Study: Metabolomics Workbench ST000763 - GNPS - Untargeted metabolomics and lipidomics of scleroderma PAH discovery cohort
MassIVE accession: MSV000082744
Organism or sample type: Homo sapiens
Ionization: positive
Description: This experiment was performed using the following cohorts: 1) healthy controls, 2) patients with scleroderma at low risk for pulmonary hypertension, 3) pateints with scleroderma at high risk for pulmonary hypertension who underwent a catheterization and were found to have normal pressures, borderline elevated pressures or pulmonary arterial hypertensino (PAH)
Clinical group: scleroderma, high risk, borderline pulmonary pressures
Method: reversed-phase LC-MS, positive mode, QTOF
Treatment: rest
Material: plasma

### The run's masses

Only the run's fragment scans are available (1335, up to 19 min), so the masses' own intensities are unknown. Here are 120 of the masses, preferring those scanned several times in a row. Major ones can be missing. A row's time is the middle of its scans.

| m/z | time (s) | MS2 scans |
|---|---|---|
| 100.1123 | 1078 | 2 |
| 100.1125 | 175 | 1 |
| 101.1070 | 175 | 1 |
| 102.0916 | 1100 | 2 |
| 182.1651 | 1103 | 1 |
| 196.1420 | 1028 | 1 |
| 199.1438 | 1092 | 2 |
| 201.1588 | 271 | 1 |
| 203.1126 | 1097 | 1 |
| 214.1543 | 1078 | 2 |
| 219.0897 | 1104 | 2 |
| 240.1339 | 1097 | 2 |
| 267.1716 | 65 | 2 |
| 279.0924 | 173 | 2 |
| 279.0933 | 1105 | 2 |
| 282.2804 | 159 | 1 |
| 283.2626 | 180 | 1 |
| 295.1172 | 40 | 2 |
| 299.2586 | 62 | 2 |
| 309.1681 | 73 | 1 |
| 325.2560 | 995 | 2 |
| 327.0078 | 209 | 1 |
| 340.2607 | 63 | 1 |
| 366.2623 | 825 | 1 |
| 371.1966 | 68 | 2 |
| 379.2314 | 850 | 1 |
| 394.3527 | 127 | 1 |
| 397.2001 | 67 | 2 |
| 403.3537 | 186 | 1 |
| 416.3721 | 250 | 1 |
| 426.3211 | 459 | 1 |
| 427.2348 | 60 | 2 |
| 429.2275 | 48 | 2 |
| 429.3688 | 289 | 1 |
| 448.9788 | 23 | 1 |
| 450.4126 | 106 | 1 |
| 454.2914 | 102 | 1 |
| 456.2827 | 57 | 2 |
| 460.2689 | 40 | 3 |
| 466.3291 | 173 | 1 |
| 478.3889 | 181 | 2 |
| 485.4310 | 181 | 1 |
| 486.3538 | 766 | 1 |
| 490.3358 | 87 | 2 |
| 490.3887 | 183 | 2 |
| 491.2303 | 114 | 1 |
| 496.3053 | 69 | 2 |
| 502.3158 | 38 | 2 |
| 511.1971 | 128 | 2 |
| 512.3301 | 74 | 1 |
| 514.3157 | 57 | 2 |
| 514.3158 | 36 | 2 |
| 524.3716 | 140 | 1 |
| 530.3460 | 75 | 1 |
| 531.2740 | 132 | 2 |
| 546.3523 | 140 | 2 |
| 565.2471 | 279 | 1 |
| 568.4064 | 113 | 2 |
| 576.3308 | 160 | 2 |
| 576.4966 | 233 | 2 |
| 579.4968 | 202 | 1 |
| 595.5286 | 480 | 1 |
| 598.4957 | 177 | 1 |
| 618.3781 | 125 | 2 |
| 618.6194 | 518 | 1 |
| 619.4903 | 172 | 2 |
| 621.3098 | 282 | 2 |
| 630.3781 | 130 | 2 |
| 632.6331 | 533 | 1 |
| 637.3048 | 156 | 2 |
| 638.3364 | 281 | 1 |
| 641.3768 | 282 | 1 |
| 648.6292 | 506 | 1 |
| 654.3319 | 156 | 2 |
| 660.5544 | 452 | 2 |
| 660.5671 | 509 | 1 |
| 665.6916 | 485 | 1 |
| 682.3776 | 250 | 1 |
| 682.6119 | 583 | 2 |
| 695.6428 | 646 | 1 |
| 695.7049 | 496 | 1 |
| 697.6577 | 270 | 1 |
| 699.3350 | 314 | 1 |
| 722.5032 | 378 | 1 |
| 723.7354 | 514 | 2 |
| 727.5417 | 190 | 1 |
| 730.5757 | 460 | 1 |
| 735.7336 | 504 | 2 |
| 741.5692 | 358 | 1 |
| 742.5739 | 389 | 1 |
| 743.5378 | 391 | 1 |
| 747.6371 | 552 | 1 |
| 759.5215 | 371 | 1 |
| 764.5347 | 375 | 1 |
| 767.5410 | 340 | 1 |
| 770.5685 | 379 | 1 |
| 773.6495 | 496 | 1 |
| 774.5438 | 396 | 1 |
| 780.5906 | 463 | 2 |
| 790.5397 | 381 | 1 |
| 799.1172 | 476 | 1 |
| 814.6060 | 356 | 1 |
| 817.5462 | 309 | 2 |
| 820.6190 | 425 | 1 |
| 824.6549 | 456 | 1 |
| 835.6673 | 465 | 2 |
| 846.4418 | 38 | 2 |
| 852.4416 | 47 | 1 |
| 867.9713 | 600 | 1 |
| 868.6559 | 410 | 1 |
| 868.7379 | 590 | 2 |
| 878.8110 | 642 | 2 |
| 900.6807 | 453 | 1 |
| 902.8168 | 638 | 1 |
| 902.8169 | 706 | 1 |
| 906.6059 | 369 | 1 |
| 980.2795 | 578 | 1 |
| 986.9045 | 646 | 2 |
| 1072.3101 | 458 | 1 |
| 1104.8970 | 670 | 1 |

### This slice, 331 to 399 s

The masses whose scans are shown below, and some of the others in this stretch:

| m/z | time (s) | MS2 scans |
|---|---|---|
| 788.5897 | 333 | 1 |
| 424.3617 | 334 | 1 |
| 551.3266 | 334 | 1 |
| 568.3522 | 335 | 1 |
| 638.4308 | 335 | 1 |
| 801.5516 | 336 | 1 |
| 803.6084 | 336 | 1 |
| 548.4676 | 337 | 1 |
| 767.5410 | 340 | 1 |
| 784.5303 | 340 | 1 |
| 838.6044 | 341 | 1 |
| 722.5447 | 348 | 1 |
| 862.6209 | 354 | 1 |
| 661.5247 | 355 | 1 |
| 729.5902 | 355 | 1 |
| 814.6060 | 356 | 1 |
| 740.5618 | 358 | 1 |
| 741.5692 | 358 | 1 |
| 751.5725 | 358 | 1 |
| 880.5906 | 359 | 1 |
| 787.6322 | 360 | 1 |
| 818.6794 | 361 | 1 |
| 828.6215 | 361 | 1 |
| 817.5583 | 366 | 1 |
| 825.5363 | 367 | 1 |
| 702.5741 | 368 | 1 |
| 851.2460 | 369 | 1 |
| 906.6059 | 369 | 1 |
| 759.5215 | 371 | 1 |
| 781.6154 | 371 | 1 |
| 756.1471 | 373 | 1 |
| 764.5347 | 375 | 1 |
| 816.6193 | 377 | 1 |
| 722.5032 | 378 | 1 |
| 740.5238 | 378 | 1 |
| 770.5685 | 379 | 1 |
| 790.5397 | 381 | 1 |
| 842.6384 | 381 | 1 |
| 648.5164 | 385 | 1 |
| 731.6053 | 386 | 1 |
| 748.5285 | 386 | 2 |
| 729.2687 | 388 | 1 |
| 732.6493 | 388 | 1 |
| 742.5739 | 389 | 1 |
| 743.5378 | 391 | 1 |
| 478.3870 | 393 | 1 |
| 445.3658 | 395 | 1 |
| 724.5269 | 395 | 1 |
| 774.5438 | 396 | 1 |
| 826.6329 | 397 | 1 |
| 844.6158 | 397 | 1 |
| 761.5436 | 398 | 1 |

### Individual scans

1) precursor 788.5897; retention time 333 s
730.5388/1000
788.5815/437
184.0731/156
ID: Best ion formula, uncertain: C42H83N3O8P+.
Structure candidates for C42H82N3O8P [M+H]+, most likely first: 0.14 CCCCCCCCCCCCCCCC(=O)OCC(COP(=O)([O-])OCC[N+](C)(C)C)OC(=O)CCCCCCCCCCCCC1(CCCC)N=N1; 0.05 CCCCCCCCCCCCCCCCCC(=O)OCC(COP(=O)([O-])OCC[N+](C)(C)C)OC(=O)CCCCCCCCCCC1(CCCC)N=N1; 0.03 CCCCCCCCCCCCCCCCCC(=O)OCC(COP(=O)([O-])OCC[N+](C)(C)C)OC(=O)CCCCC1(CCCCCCCCCC)N=N1; 0.78 none of these
Assigned peaks: 730.5388 = C40H77NO8P+

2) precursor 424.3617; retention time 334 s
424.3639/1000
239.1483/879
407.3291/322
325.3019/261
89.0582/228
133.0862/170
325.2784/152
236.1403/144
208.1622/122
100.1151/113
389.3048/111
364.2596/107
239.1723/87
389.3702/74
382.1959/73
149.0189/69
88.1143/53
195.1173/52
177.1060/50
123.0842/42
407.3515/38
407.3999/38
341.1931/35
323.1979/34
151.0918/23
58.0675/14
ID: Likely Laureth-5, CCCCCCCCCCCCOCCOCCOCCOCCOCCO or a close isomer (C22H46O6, [M+NH4]+).

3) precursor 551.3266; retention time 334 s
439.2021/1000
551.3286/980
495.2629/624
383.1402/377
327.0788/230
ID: [M+H]+ of C34H47O4P; best candidate, uncertain: bis(2,4-ditert-butylphenyl) phenyl phosphate, CC(C)(C)c1ccc(OP(=O)(Oc2ccccc2)Oc2ccc(C(C)(C)C)cc2C(C)(C)C)c(C(C)(C)C)c1. Likely class: Organic phosphoric acids and derivatives.
Structure candidates for C34H47O4P [M+H]+, most likely first: 0.55 bis(2,4-ditert-butylphenyl) phenyl phosphate, CC(C)(C)c1ccc(OP(=O)(Oc2ccccc2)Oc2ccc(C(C)(C)C)cc2C(C)(C)C)c(C(C)(C)C)c1; 0.45 none of these
Assigned peaks: 551.3286 = C34H48O4P+ (precursor); 439.2021 = C26H32O4P+; 383.1402 = C22H24O4P+; 327.0788 = C18H16O4P+

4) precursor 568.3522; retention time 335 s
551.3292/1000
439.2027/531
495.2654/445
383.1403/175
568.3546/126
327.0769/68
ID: Appears at about the same time as scan 3, and together they fit one molecule, C34H47O4P, as [M+H]+ there and [M+NH4]+ here. That would make the ion C34H51NO4P+.
Structure candidates for C34H47O4P [M+NH4]+, most likely first: 0.22 bis(2,4-ditert-butylphenyl) phenyl phosphate, CC(C)(C)c1ccc(OP(=O)(Oc2ccccc2)Oc2ccc(C(C)(C)C)cc2C(C)(C)C)c(C(C)(C)C)c1; 0.12 CC(C)(C)c1ccc(OP(=O)(Oc2ccc(C(C)(C)C)cc2)Oc2ccc(C(C)(C)C)cc2C(C)(C)C)cc1 (in silico); 0.66 none of these
Assigned peaks: 568.3546 = C34H51NO4P+ (precursor); 551.3292 = C34H48O4P+; 495.2654 = C30H40O4P+; 439.2027 = C26H32O4P+; 383.1403 = C22H24O4P+; 327.0769 = C18H16O4P+

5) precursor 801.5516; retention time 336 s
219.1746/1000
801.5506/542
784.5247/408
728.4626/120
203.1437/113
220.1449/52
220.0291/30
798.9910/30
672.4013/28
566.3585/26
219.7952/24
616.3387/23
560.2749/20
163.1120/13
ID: [M+NH4]+ of C48H69N3O6; best candidate, uncertain: Irganox 3114, CC(C)(C)c1cc(Cn2c(=O)n(Cc3cc(C(C)(C)C)c(O)c(C(C)(C)C)c3)c(=O)n(Cc3cc(C(C)(C)C)c(O)c(C(C)(C)C)c3)c2=O)cc(C(C)(C)C)c1O. Likely class: Benzene and substituted derivatives.
Structure candidates for C48H69N3O6 [M+NH4]+, most likely first: 0.66 Irganox 3114, CC(C)(C)c1cc(Cn2c(=O)n(Cc3cc(C(C)(C)C)c(O)c(C(C)(C)C)c3)c(=O)n(Cc3cc(C(C)(C)C)c(O)c(C(C)(C)C)c3)c2=O)cc(C(C)(C)C)c1O; 0.34 none of these
Assigned peaks: 801.5506 = C48H73N4O6+ (precursor); 784.5247 = C48H70N3O6+; 728.4626 = C44H62N3O6+; 220.1449 = C12H18N3O+; 219.1746 = C15H23O+; 203.1437 = C14H19O+

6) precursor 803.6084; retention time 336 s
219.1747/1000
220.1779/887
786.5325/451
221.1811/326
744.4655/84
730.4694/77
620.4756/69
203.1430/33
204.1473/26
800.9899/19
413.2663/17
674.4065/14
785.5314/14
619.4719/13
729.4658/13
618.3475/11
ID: A weak lead: SM 42:7;O2, C47H83N2O6P, [M+H]+. Another ion of the same compound would help confirm this.
Assigned peaks: 219.1747 = C15H23O+

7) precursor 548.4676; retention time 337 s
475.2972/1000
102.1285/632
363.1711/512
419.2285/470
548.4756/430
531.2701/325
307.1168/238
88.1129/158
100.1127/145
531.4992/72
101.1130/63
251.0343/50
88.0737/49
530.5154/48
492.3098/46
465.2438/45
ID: Low-mass fragments fit 102.1285 C6H16N+, 100.1127 C6H14N+, 88.1129 C5H14N+.

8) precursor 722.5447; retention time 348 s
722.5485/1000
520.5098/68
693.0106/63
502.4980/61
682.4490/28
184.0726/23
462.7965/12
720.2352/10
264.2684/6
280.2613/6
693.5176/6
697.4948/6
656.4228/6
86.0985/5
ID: Best ion formula, uncertain: C40H78NNaO6P+. Another ion of the same compound would help confirm this.
Assigned peaks: 722.5485 = C40H78NNaO6P+ (precursor); 693.5176 = C39H75NaO6P+; 280.2613 = C16H35NNaO+

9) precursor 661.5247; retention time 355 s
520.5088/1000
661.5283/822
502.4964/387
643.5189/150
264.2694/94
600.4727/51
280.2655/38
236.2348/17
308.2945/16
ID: Probably PE-Cer 34:1;O2, C36H73N2O6P, as [M+H]+.
Assigned peaks: 661.5283 = C36H74N2O6P+ (precursor); 643.5189 = C36H72N2O5P+; 600.4727 = C34H67NO5P+; 520.5088 = C34H66NO2+; 502.4964 = C34H64NO+; 264.2694 = C18H34N+

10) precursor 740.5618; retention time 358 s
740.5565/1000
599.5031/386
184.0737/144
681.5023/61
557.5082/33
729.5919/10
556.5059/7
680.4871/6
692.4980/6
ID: Best ion formula, uncertain: C42H79NO7P+. This scan alone may not settle the call.
Assigned peaks: 740.5565 = C42H79NO7P+ (precursor); 599.5031 = C39H67O4+; 184.0737 = C5H15NO4P+

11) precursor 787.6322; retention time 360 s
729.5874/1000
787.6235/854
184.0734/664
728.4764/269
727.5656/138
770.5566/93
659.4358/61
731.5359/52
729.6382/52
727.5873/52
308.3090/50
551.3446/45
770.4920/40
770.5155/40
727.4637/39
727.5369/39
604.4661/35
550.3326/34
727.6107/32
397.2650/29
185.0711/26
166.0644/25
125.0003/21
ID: A weak lead: SM 39:2;O3, C44H87N2O7P, [M+H]+.
Assigned peaks: 729.5874 = C41H82N2O6P+; 727.5656 = C42H80O7P+; 184.0734 = C5H15NO4P+

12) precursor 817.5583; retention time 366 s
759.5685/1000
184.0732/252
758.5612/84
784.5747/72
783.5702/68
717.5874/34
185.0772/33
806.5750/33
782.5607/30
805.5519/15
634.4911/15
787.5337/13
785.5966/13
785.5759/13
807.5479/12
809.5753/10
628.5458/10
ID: Best ion formula, uncertain: C45H80NNaO8P+. The selected precursor is its M+1 isotope peak.

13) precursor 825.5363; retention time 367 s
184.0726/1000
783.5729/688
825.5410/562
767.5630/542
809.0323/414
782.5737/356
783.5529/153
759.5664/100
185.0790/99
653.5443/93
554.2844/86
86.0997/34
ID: Best ion formula, uncertain: C44H78N2O10P+. This scan alone may not settle the call.

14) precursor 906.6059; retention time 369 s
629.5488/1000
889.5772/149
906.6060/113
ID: A weak lead: PI 38:3, C47H85O13P, [M+NH4]+.
Assigned peaks: 906.6060 = C47H89NO13P+ (precursor); 889.5772 = C47H86O13P+; 629.5488 = C41H73O4+

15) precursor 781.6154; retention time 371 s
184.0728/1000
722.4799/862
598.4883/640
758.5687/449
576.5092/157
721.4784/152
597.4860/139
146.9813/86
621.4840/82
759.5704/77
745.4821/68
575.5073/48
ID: Lipid SM 40:4;O2 (C45H85N2O6P, [M+H]+); chains and positions are not fixed.

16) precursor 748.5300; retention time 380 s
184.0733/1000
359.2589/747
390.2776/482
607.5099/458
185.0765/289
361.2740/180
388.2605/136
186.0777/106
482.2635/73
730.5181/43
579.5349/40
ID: Ion formula C43H75NO7P+; adduct and structure open. Likely class: Glycerophospholipids.
Assigned peaks: 730.5181 = C43H73NO6P+; 607.5099 = C41H67O3+; 388.2605 = C20H39NO4P+; 361.2740 = C23H37O3+; 359.2589 = C23H35O3+; 184.0733 = C5H15NO4P+

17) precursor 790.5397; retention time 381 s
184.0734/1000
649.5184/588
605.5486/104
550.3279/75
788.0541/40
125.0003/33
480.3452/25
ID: Best ion formula, uncertain: C45H77NO8P+. Likely class: Glycerophospholipids.
Assigned peaks: 605.5486 = C39H73O4+; 550.3279 = C30H49NO6P+; 184.0734 = C5H15NO4P+

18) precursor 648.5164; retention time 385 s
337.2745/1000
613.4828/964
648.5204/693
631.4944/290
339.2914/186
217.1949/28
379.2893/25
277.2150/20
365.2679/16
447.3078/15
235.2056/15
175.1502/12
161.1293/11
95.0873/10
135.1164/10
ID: Best ion formula, uncertain: C39H70NO6+.
Assigned peaks: 648.5204 = C39H70NO6+ (precursor); 631.4944 = C39H67O6+; 613.4828 = C39H65O5+; 339.2914 = C21H39O3+; 337.2745 = C21H37O3+

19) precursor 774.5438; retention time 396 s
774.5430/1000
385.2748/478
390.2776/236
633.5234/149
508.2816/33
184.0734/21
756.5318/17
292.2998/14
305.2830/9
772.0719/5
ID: Likely formula C45H76NO7P ([M+H]+, ion C45H77NO7P+).
Assigned peaks: 774.5430 = C45H77NO7P+ (precursor); 508.2816 = C27H43NO6P+; 184.0734 = C5H15NO4P+

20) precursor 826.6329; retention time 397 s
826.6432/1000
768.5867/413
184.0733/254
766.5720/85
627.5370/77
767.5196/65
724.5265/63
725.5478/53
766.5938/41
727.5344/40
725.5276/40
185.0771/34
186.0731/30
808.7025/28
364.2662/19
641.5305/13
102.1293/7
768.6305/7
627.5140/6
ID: Formula only (level 4): ion C47H89NO8P+; adduct uncertain.
Assigned peaks: 826.6432 = C47H89NO8P+ (precursor); 768.5867 = C44H83NO7P+; 766.5720 = C44H81NO7P+; 725.5478 = C42H78O7P+; 724.5265 = C41H75NO7P+; 627.5370 = C41H71O4+; 364.2662 = C25H34NO+; 184.0733 = C5H15NO4P+

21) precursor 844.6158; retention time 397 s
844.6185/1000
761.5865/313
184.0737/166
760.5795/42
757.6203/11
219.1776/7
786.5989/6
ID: Lipid: PC O-42:8 (C50H86NO7P, [M+H]+).
Assigned peaks: 844.6185 = C50H87NO7P+ (precursor); 761.5865 = C46H82O6P+; 760.5795 = C49H79NO3P+; 184.0737 = C5H15NO4P+

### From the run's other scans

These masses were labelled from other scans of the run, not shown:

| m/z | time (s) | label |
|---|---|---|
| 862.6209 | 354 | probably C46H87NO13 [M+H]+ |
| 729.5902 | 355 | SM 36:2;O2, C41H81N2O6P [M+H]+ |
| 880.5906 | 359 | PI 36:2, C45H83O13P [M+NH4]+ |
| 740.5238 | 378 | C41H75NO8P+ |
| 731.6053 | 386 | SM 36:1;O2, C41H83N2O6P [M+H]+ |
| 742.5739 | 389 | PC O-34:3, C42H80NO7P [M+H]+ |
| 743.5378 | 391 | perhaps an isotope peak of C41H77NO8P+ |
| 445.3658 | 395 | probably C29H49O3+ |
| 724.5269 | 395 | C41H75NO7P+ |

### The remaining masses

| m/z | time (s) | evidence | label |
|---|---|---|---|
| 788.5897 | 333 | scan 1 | tentatively C42H83N3O8P+ |
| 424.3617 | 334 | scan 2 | likely Laureth-5 or an isomer, C22H46O6 [M+NH4]+, usually a lab contaminant |
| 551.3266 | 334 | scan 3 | tentatively bis(2,4-ditert-butylphenyl) phenyl phosphate, C34H47O4P [M+H]+, usually a lab contaminant |
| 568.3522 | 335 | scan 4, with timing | probably [M+NH4]+ of the molecule that gives 551.3266 (tentatively bis(2,4-ditert-butylphenyl) phenyl phosphate), usually a lab contaminant |
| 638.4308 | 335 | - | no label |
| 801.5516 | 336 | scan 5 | tentatively Irganox 3114, C48H69N3O6 [M+NH4]+, usually a lab contaminant |
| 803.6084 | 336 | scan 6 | tentatively SM 42:7;O2, C47H83N2O6P [M+H]+ |
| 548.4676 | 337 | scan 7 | no label |
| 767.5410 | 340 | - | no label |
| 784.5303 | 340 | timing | probably [M+H]+ of the molecule that gives 801.5516 (tentatively Irganox 3114), usually a lab contaminant |
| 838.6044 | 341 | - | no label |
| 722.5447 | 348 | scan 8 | tentatively C40H78NNaO6P+ |
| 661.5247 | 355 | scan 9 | likely PE-Cer 34:1;O2, C36H73N2O6P [M+H]+ |
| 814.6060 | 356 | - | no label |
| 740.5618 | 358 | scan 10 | tentatively C42H79NO7P+ |
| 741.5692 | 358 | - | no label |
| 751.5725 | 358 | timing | probably [M+Na]+ of the molecule that gives 729.5902 (SM 36:2;O2) |
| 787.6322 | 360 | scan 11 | tentatively SM 39:2;O3, C44H87N2O7P [M+H]+ |
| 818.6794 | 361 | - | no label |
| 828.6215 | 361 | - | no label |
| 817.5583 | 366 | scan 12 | perhaps an isotope peak of C45H80NNaO8P+ |
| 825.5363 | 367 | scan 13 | tentatively C44H78N2O10P+ |
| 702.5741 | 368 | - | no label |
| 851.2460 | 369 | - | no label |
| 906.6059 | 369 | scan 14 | tentatively PI 38:3, C47H85O13P [M+NH4]+ |
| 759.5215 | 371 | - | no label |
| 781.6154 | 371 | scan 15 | likely SM 40:4;O2, C45H85N2O6P [M+H]+ |
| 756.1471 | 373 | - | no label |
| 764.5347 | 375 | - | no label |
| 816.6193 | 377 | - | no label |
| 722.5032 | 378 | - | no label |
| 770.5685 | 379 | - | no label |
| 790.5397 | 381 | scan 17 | tentatively C45H77NO8P+ |
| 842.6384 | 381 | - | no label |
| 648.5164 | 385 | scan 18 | tentatively C39H70NO6+ |
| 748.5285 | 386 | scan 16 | C43H75NO7P+ |
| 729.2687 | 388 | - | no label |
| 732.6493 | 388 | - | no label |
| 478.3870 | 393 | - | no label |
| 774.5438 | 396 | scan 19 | probably C45H76NO7P [M+H]+ |
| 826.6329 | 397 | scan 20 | C47H89NO8P+ |
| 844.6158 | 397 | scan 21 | PC O-42:8, C50H86NO7P [M+H]+ |
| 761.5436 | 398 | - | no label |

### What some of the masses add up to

- At 334 s, 2 masses probably come from one molecule, tentatively bis(2,4-ditert-butylphenyl) phenyl phosphate (C34H47O4P), usually a lab contaminant: 551.3266 [M+H]+ and 568.3522 [M+NH4]+.
- At 336 s, 2 masses probably come from one molecule, tentatively Irganox 3114 (C48H69N3O6), usually a lab contaminant: 801.5516 [M+NH4]+ and 784.5303 [M+H]+.
- At 355 s, 2 masses probably come from one molecule, SM 36:2;O2 (C41H81N2O6P): 729.5902 [M+H]+ and 751.5725 [M+Na]+.